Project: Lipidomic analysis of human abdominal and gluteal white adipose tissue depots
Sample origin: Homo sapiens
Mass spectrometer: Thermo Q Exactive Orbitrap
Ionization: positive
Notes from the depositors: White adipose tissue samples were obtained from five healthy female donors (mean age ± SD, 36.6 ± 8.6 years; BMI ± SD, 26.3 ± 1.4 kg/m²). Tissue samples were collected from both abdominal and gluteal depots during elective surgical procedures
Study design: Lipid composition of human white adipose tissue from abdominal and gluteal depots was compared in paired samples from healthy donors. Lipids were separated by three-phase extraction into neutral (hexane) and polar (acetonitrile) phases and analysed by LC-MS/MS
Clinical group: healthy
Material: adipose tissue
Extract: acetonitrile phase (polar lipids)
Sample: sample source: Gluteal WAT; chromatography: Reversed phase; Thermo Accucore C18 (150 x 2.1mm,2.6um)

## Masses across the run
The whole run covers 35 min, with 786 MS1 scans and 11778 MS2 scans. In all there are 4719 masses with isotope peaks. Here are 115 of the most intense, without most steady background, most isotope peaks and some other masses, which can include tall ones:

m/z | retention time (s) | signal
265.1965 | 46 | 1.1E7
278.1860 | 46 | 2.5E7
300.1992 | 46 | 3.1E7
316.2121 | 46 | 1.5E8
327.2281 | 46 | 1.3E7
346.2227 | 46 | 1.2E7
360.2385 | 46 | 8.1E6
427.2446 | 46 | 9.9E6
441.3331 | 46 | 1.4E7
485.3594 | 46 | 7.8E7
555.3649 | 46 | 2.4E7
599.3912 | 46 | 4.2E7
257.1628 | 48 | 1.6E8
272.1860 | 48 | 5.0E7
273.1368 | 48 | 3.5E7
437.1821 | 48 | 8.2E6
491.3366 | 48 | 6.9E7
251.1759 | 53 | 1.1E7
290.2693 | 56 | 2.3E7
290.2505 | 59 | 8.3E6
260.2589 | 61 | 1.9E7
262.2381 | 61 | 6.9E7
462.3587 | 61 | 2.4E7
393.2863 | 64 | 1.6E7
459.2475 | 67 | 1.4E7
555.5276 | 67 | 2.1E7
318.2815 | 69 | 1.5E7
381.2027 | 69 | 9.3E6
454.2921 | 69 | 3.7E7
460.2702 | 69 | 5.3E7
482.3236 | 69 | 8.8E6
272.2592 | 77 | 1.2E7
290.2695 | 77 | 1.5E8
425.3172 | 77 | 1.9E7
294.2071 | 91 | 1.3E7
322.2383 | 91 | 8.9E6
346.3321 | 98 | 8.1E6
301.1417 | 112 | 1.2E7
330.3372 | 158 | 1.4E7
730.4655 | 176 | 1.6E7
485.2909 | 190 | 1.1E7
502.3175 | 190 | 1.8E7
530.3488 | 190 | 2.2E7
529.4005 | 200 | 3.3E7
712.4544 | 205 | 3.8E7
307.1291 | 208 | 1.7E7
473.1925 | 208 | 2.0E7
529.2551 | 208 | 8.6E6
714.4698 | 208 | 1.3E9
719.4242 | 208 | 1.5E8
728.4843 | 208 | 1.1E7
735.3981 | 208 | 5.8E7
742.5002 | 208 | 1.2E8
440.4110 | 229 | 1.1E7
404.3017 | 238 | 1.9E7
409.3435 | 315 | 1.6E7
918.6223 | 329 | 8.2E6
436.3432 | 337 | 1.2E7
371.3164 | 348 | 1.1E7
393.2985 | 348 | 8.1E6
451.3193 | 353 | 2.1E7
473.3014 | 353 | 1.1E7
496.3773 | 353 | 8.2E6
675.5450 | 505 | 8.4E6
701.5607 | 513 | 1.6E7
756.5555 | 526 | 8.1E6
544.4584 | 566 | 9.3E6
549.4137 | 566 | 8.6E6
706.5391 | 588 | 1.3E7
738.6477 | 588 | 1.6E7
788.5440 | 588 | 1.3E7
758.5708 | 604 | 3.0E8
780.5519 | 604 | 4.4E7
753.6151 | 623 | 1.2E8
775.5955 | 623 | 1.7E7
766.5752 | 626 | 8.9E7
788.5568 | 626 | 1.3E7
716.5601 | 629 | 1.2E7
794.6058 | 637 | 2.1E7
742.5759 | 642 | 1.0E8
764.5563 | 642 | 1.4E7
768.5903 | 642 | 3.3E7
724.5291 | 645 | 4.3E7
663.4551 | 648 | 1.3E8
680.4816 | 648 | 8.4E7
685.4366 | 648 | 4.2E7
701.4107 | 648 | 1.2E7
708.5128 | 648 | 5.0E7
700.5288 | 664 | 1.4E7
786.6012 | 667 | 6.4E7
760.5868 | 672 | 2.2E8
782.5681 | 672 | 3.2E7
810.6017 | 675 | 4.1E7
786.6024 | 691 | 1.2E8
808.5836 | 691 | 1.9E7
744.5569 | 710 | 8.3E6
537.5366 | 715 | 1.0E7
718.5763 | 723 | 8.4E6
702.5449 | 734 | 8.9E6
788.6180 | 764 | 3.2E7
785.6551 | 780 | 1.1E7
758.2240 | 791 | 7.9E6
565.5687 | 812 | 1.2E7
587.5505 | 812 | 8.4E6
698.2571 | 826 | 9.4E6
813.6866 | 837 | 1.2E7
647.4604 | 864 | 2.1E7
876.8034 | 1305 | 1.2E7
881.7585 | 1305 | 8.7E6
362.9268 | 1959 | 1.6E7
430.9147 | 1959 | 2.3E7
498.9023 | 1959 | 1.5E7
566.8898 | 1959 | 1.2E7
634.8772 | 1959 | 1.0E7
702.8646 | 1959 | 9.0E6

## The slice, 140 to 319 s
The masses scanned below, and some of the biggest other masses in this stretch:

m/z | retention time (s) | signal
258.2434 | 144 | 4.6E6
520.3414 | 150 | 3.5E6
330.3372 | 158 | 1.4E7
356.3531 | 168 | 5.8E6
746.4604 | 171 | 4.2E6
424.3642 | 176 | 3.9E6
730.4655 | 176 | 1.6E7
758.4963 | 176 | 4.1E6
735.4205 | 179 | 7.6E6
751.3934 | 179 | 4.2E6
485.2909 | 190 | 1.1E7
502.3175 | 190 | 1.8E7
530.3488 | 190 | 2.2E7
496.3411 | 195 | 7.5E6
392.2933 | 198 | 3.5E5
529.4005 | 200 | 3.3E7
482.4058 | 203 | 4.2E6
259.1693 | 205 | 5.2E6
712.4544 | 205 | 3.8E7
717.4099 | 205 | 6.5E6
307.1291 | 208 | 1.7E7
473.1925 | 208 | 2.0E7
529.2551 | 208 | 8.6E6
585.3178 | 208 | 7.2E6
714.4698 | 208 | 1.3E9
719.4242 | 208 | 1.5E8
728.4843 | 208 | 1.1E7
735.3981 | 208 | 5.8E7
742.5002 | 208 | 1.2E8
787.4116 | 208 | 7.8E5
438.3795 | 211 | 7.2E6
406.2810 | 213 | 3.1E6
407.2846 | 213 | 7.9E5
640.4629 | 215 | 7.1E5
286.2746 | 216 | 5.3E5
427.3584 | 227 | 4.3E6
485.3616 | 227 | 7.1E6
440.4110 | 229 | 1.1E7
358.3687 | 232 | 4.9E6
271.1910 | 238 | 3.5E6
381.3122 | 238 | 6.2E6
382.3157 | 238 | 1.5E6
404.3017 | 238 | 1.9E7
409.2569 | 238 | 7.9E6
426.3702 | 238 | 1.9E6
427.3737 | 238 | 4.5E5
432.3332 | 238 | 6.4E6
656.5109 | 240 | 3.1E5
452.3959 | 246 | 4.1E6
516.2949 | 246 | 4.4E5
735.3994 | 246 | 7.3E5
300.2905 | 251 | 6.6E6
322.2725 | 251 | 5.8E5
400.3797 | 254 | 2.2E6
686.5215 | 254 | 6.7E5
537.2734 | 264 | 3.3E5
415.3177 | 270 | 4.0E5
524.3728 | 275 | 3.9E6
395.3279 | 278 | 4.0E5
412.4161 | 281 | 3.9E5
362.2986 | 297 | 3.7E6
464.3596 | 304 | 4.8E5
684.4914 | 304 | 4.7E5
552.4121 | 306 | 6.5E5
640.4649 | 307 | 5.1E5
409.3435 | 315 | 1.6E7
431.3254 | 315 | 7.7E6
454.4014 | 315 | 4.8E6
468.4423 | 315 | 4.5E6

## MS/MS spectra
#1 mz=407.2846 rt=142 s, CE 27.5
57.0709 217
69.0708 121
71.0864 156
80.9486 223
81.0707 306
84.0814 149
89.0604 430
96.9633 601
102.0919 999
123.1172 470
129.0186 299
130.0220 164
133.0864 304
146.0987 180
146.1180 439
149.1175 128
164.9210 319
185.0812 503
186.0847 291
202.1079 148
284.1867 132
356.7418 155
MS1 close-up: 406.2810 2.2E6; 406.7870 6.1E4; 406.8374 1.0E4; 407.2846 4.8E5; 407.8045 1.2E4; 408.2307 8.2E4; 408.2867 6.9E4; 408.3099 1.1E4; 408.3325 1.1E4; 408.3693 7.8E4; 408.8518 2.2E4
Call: Composition C20H40NO7+; not identified further. (p = 0.97) Class: Carboxylic acids and derivatives. What was isolated is the M+1 isotope of that ion.

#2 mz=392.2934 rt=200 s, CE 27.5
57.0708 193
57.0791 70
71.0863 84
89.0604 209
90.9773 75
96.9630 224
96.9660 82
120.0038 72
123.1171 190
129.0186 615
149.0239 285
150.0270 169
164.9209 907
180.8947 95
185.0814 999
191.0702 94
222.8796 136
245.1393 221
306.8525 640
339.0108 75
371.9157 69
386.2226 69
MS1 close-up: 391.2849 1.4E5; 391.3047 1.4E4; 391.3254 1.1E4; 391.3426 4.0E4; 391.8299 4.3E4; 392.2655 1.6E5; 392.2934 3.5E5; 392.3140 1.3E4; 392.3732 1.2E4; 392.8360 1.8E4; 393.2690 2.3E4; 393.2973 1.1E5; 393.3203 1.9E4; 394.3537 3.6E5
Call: Tentative composition C20H43NO4P+. This spectrum alone may not be enough to confirm it.

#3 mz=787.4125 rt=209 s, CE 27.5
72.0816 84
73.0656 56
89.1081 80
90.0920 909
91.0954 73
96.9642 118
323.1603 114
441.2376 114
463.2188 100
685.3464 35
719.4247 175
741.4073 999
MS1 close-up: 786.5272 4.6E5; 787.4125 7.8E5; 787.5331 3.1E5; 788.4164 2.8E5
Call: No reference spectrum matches. Formula: undetermined. Precursor loses CH2O2 to 741.4073. Low-mass fragments fit 90.0920 C4H12NO+.

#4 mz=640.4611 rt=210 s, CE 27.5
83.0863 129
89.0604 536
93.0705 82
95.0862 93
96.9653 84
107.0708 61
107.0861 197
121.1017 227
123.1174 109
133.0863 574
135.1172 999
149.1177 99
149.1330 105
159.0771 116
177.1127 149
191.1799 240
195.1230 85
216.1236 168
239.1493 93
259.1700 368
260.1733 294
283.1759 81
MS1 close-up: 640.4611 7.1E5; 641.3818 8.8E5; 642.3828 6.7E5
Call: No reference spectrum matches. Formula: undetermined. Low-mass fragments fit 135.1172 C10H15+, 133.0863 C6H13O3+, 121.1017 C9H13+, 107.0861 C8H11+, 89.0604 C4H9O2+.

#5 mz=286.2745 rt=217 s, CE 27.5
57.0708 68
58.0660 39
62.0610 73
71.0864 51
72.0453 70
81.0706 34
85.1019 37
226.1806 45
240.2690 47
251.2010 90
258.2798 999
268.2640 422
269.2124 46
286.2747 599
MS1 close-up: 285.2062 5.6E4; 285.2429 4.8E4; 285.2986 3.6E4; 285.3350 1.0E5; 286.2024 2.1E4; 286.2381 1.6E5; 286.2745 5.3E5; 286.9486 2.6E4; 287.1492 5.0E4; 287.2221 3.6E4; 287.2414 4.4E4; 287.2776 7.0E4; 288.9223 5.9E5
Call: Likely formula C17H35NO2 ([M+H]+, ion C17H36NO2+). (p = 0.83)

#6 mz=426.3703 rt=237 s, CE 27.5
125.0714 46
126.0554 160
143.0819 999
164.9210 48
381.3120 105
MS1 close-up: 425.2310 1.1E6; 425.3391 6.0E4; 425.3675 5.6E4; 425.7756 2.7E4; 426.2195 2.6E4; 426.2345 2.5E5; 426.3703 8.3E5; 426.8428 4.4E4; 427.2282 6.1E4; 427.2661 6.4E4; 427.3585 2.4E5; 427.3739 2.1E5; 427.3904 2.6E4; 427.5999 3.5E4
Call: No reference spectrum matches. Tentative formulas, best first: C24H48N3O3+ 0.83. If right, neutral C24H47N3O3, [M+H]+. If C24H48N3O3+: peaks explained: 381.3120 C22H41N2O3+, 143.0819 C6H11N2O2+, 126.0554 C6H8NO2+, 125.0714 C6H9N2O+. Precursor loses C2H7N to 381.3120.

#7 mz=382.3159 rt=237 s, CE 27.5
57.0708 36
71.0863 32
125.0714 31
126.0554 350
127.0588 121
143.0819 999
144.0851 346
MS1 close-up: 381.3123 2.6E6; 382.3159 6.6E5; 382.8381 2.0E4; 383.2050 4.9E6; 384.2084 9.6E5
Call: Likely formula C22H40N2O3 ([M+H]+, ion C22H41N2O3+). What was isolated is the M+1 isotope of that ion. (p = 0.74)

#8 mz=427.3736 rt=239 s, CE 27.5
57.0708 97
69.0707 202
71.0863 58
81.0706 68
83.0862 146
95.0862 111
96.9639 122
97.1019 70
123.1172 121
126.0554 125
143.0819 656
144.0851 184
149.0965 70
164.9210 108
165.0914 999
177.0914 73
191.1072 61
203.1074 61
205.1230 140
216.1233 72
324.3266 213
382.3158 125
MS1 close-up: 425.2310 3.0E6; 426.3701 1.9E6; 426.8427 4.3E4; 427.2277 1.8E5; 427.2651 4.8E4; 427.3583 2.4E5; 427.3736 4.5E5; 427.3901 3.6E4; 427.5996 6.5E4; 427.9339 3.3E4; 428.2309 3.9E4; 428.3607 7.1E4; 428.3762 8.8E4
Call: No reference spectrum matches. Formula: undetermined. Low-mass fragments fit 165.0914 C10H13O2+, 143.0819 C6H11N2O2+, 126.0554 C6H8NO2+, 123.1172 C9H15+, 83.0862 C6H11+. The spectrum may be mixed.

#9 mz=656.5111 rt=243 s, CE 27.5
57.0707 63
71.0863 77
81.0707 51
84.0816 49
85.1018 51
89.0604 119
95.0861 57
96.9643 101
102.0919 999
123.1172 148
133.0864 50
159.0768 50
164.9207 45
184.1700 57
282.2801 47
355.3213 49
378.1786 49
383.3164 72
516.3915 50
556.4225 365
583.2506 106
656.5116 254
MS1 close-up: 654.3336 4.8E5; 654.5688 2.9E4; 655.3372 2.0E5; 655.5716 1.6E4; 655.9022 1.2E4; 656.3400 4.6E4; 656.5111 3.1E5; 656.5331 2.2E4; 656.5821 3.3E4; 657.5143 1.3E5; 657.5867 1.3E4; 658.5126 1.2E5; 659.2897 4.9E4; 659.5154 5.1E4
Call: Tentative composition C37H70NO8+. (p = 0.89)

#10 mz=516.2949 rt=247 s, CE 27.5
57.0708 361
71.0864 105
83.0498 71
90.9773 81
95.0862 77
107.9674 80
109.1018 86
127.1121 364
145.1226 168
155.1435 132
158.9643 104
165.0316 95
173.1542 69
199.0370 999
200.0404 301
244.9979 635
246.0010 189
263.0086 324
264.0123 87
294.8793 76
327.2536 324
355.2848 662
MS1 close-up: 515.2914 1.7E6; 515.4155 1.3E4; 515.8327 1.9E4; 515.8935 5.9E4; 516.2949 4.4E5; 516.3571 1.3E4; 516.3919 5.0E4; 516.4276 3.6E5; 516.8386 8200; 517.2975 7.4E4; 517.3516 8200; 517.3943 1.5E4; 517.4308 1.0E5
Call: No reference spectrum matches. Formula: undetermined. Low-mass fragments fit 155.1435 C10H19O+, 145.1226 C8H17O2+, 127.1121 C8H15O+, 109.1018 C8H13+, 95.0862 C7H11+. The spectrum may be mixed.

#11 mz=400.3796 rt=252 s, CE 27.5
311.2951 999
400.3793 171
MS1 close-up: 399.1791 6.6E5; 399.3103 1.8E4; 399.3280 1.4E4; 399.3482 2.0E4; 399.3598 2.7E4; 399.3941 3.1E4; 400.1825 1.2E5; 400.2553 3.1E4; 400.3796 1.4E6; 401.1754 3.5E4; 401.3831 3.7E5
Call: Tentative composition C24H50NO3+. A better scan would help confirm this. (p = 0.87).
Possible structures for C24H50NO3 [M]+ (probability): 2-hydroxyethyl-dimethyl-(2-octadecanoyloxyethyl)azanium, CCCCCCCCCCCCCCCCCC(=O)OCC[N+](C)(C)CCO (10%); other (90%)

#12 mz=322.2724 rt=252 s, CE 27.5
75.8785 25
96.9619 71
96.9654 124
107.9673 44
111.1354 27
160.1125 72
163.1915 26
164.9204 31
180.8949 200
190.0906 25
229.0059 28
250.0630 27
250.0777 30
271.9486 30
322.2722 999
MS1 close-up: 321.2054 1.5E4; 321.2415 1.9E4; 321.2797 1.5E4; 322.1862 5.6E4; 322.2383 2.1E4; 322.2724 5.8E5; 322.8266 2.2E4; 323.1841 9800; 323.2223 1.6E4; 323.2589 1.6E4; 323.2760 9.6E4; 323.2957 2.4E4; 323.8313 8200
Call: Composition C18H37NNaO2+; not identified further. Another ion of the same compound would help confirm this.

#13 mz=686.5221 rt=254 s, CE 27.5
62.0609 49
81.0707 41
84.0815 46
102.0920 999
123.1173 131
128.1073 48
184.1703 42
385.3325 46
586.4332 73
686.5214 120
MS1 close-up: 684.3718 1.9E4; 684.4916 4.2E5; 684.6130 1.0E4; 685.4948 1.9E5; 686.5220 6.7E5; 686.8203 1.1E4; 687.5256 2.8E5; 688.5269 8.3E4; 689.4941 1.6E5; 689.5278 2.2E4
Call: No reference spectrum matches. Tentative formulas, best first: C38H72NO9+ 0.83. If C38H72NO9+: assigned ions: 586.4332 C32H60NO8+, 123.1173 C9H15+, 102.0920 C5H12NO+, 62.0609 C2H8NO+.

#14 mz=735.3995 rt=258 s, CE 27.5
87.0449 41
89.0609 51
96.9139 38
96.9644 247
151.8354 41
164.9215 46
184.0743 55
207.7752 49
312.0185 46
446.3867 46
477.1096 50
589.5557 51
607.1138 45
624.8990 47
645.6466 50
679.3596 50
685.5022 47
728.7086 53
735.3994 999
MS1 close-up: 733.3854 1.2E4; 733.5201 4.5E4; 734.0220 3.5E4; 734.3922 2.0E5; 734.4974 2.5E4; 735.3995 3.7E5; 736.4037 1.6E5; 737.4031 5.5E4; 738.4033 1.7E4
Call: Tentative composition C40H60KN2O8+. Another ion of the same compound would help confirm this.

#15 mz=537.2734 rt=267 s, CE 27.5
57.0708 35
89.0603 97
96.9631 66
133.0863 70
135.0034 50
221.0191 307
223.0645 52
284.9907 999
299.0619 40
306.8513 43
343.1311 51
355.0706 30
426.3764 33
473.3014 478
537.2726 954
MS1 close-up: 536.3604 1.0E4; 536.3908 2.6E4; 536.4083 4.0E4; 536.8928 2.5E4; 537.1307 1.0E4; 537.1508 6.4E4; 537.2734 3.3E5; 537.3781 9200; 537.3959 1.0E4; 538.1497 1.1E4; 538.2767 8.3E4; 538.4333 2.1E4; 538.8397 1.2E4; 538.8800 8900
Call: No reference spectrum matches. Formula: undetermined. Low-mass fragments fit 133.0863 C6H13O3+, 89.0603 C4H9O2+.

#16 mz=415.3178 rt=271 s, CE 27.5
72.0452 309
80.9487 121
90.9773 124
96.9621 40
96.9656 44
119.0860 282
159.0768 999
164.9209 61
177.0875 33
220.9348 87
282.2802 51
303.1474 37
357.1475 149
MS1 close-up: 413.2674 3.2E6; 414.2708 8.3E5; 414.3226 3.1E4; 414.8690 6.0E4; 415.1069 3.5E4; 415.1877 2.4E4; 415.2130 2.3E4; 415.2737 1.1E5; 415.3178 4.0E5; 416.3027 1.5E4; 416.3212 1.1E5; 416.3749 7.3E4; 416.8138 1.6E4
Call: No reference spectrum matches. Formula: undetermined. Low-mass fragments fit 159.0768 C6H11N2O3+, 119.0860 C9H11+.

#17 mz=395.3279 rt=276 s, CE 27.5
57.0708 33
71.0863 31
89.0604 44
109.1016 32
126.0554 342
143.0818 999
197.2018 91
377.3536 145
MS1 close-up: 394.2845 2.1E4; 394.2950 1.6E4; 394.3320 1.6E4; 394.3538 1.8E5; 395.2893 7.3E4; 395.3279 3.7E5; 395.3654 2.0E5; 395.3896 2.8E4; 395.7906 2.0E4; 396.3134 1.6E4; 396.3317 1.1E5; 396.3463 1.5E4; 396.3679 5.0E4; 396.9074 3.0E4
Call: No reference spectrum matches. Tentative formulas, best first: C23H43N2O3+ 0.77. If right, neutral C23H42N2O3, [M+H]+. Low-mass fragments fit 143.0818 C6H11N2O2+, 126.0554 C6H8NO2+.

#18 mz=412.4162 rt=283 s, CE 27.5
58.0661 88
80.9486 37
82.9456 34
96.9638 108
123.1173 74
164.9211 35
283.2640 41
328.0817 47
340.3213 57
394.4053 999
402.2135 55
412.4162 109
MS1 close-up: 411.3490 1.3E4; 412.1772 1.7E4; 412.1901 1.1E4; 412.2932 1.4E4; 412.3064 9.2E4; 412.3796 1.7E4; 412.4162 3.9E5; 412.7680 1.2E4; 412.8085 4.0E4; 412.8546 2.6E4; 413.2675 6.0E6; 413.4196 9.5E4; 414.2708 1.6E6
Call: Likely formula C26H53NO2 ([M+H]+, ion C26H54NO2+). (p = 0.71)

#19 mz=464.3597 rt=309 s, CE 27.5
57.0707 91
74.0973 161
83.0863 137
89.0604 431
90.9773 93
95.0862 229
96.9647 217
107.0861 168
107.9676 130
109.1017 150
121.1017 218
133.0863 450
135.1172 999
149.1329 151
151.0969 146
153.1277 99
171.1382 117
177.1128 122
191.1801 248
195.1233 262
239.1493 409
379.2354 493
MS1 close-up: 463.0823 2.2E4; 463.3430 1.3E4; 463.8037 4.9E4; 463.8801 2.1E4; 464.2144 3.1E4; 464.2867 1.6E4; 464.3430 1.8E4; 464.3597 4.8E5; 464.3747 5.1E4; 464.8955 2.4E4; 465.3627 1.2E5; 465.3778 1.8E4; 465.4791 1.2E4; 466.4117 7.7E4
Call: Tentative composition C24H50NO7+. This spectrum alone may not be enough to confirm it. (p = 0.81).
Possible structures for C24H46O7 [M+NH4]+ (probability): Tetraethylene glycol di(2-ethylhexanoate), CCCCC(CC)C(=O)OCCOCCOCCOCCOC(=O)C(CC)CCCC (48%); 2-[2-[2-(2-octanoyloxyethoxy)ethoxy]ethoxy]ethyl octanoate, CCCCCCCC(=O)OCCOCCOCCOCCOC(=O)CCCCCCC (3%); other (49%)

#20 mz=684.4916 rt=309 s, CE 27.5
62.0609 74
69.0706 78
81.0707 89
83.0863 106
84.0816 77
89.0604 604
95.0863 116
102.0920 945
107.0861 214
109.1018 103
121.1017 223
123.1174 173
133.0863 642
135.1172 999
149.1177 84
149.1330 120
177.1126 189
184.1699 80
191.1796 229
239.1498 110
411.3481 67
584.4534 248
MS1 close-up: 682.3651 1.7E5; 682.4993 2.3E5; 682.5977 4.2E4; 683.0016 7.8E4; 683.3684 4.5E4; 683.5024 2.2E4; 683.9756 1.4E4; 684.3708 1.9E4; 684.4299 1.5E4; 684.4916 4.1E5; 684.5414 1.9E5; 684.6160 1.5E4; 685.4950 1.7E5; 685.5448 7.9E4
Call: Tentative composition C34H70NO12+. (p = 0.70)

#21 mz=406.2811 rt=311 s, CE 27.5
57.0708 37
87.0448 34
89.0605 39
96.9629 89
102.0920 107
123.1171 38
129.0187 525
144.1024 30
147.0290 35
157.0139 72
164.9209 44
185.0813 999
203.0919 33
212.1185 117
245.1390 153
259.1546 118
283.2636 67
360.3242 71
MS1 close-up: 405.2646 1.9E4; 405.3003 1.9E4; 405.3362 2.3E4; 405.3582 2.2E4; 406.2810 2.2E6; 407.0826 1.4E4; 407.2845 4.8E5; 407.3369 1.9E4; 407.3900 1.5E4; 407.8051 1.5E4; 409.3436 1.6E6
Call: [M+NH4]+ of C20H36O7; a weak lead is CCCCCCOC(=O)C(O)(CC(=O)OCCCC)CC(=O)OCCCC or something close to it. (p = 0.52). Class: Carboxylic acids and derivatives.
Possible structures for C20H36O7 [M+NH4]+ (probability): CCCCCCOC(=O)C(O)(CC(=O)OCCCC)CC(=O)OCCCC (41%); CCCCCCOC(=O)CC(O)(CC(=O)OCCCC)C(=O)OCCCC (in silico) (7%); other (52%)

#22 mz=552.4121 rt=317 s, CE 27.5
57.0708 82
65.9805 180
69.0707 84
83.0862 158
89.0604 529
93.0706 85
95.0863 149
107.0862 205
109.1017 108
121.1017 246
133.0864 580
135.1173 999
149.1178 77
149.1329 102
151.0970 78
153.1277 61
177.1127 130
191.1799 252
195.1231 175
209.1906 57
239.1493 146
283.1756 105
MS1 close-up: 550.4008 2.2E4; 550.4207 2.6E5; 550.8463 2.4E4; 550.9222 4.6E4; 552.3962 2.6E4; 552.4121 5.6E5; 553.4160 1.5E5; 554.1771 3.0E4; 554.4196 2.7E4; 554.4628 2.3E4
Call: Tentative composition C28H58NO9+. (p = 0.64)

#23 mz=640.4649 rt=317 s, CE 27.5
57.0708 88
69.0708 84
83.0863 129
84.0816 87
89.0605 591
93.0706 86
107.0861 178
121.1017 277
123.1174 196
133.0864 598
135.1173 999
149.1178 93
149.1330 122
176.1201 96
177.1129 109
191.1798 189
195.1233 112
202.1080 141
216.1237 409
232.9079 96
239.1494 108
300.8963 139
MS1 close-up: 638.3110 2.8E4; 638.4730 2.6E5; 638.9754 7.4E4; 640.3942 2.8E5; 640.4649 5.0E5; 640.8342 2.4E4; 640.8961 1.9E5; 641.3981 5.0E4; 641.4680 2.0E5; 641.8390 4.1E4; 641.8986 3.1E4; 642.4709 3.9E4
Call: Tentative composition C32H66NO11+. This spectrum alone may not be enough to confirm it. (p = 0.79)

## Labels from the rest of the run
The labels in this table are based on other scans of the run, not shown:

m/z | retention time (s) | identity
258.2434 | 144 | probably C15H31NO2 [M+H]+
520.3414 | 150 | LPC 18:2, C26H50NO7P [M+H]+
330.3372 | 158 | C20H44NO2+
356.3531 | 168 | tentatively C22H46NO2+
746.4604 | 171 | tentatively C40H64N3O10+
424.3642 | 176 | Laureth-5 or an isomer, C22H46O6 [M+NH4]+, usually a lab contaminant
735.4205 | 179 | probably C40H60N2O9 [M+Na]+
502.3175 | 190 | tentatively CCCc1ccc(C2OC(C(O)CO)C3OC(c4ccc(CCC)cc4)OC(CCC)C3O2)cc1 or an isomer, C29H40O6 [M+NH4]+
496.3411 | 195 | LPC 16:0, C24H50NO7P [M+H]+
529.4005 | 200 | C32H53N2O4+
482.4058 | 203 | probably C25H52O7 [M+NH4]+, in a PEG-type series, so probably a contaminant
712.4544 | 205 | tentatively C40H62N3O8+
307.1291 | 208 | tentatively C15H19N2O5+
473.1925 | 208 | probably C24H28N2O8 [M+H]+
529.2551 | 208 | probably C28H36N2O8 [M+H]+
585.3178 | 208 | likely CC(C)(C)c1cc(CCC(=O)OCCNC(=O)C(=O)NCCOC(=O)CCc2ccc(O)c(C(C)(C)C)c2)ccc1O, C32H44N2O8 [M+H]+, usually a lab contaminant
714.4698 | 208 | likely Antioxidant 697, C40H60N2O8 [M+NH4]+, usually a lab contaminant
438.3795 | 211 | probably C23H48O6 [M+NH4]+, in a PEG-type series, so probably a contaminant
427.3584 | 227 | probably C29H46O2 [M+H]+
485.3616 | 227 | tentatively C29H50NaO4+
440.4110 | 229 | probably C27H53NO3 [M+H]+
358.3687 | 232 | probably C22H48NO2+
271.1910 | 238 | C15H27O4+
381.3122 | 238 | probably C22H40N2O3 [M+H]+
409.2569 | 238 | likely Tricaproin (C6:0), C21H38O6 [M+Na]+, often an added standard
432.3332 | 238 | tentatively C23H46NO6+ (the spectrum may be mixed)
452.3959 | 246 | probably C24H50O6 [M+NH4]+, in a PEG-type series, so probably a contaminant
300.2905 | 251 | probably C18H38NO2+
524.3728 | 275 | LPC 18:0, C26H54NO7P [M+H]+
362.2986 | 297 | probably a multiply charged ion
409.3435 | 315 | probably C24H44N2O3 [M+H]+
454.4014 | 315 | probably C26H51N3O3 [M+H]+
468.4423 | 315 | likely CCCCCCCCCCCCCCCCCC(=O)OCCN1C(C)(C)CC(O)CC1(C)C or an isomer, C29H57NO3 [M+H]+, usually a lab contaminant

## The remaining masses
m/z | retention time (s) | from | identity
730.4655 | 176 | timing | probably [M+NH4]+ of the molecule that gives 735.4205 (C40H60N2O9)
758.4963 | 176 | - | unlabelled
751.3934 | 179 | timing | probably [M+K]+ of the molecule that gives 735.4205 (C40H60N2O9)
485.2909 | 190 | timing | probably [M+H]+ of the molecule that gives 502.3175 (C29H40O6)
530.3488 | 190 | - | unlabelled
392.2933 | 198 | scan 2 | tentatively C20H43NO4P+
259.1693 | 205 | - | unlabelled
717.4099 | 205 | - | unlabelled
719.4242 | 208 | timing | probably [M+Na]+ of the molecule that gives 714.4698 (likely Antioxidant 697), usually a lab contaminant
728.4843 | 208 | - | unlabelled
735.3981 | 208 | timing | probably [M+K]+ of the molecule that gives 714.4698 (likely Antioxidant 697), usually a lab contaminant
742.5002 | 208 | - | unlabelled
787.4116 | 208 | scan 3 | unlabelled
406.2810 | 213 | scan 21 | tentatively CCCCCCOC(=O)C(O)(CC(=O)OCCCC)CC(=O)OCCCC or an isomer, C20H36O7 [M+NH4]+, usually a lab contaminant
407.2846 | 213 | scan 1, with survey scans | probably an isotope peak of 406.2810
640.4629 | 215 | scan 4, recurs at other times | unlabelled (perhaps background, or a peak's tail)
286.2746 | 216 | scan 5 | probably C17H35NO2 [M+H]+
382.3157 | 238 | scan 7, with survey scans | probably an isotope peak of 381.3122
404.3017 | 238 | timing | probably [M+NH4]+ of the molecule that gives 409.2569 (likely Tricaproin (C6:0)), often an added standard
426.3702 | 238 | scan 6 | unlabelled
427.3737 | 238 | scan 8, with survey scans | probably an isotope peak of 426.3702
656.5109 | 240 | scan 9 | tentatively C37H70NO8+
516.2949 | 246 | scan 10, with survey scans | probably an isotope peak of 515.2915
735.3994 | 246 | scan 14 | tentatively C40H60KN2O8+
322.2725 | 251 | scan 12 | probably C18H37NNaO2+
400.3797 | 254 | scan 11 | tentatively C24H50NO3+
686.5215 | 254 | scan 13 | unlabelled
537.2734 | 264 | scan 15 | unlabelled
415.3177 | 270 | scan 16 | unlabelled
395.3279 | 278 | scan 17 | unlabelled
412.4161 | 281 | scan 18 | probably C26H53NO2 [M+H]+
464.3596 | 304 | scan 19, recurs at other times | tentatively C24H50NO7+ (perhaps background, or a peak's tail)
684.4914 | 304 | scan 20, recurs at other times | tentatively C34H70NO12+ (perhaps background, or a peak's tail)
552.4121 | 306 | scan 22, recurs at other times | tentatively C28H58NO9+ (perhaps background, or a peak's tail)
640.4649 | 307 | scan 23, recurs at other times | tentatively C32H66NO11+ (perhaps background, or a peak's tail)
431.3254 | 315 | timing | probably [M+Na]+ of the molecule that gives 409.3435 (C24H44N2O3)

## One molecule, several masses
- At 179 s, 3 masses probably come from one molecule, C40H60N2O9: 735.4205 [M+Na]+, 730.4655 [M+NH4]+ and 751.3934 [M+K]+.
- At 190 s, 2 masses probably come from one molecule, tentatively CCCc1ccc(C2OC(C(O)CO)C3OC(c4ccc(CCC)cc4)OC(CCC)C3O2)cc1 or an isomer (C29H40O6): 502.3175 [M+NH4]+ and 485.2909 [M+H]+.
- At 208 s, 3 masses probably come from one molecule, likely Antioxidant 697 (C40H60N2O8), usually a lab contaminant: 714.4698 [M+NH4]+, 719.4242 [M+Na]+ and 735.3981 [M+K]+.
- At 238 s, 2 masses probably come from one molecule, likely Tricaproin (C6:0) (C21H38O6), often an added standard: 409.2569 [M+Na]+ and 404.3017 [M+NH4]+.
- At 315 s, 2 masses probably come from one molecule, C24H44N2O3: 409.3435 [M+H]+ and 431.3254 [M+Na]+.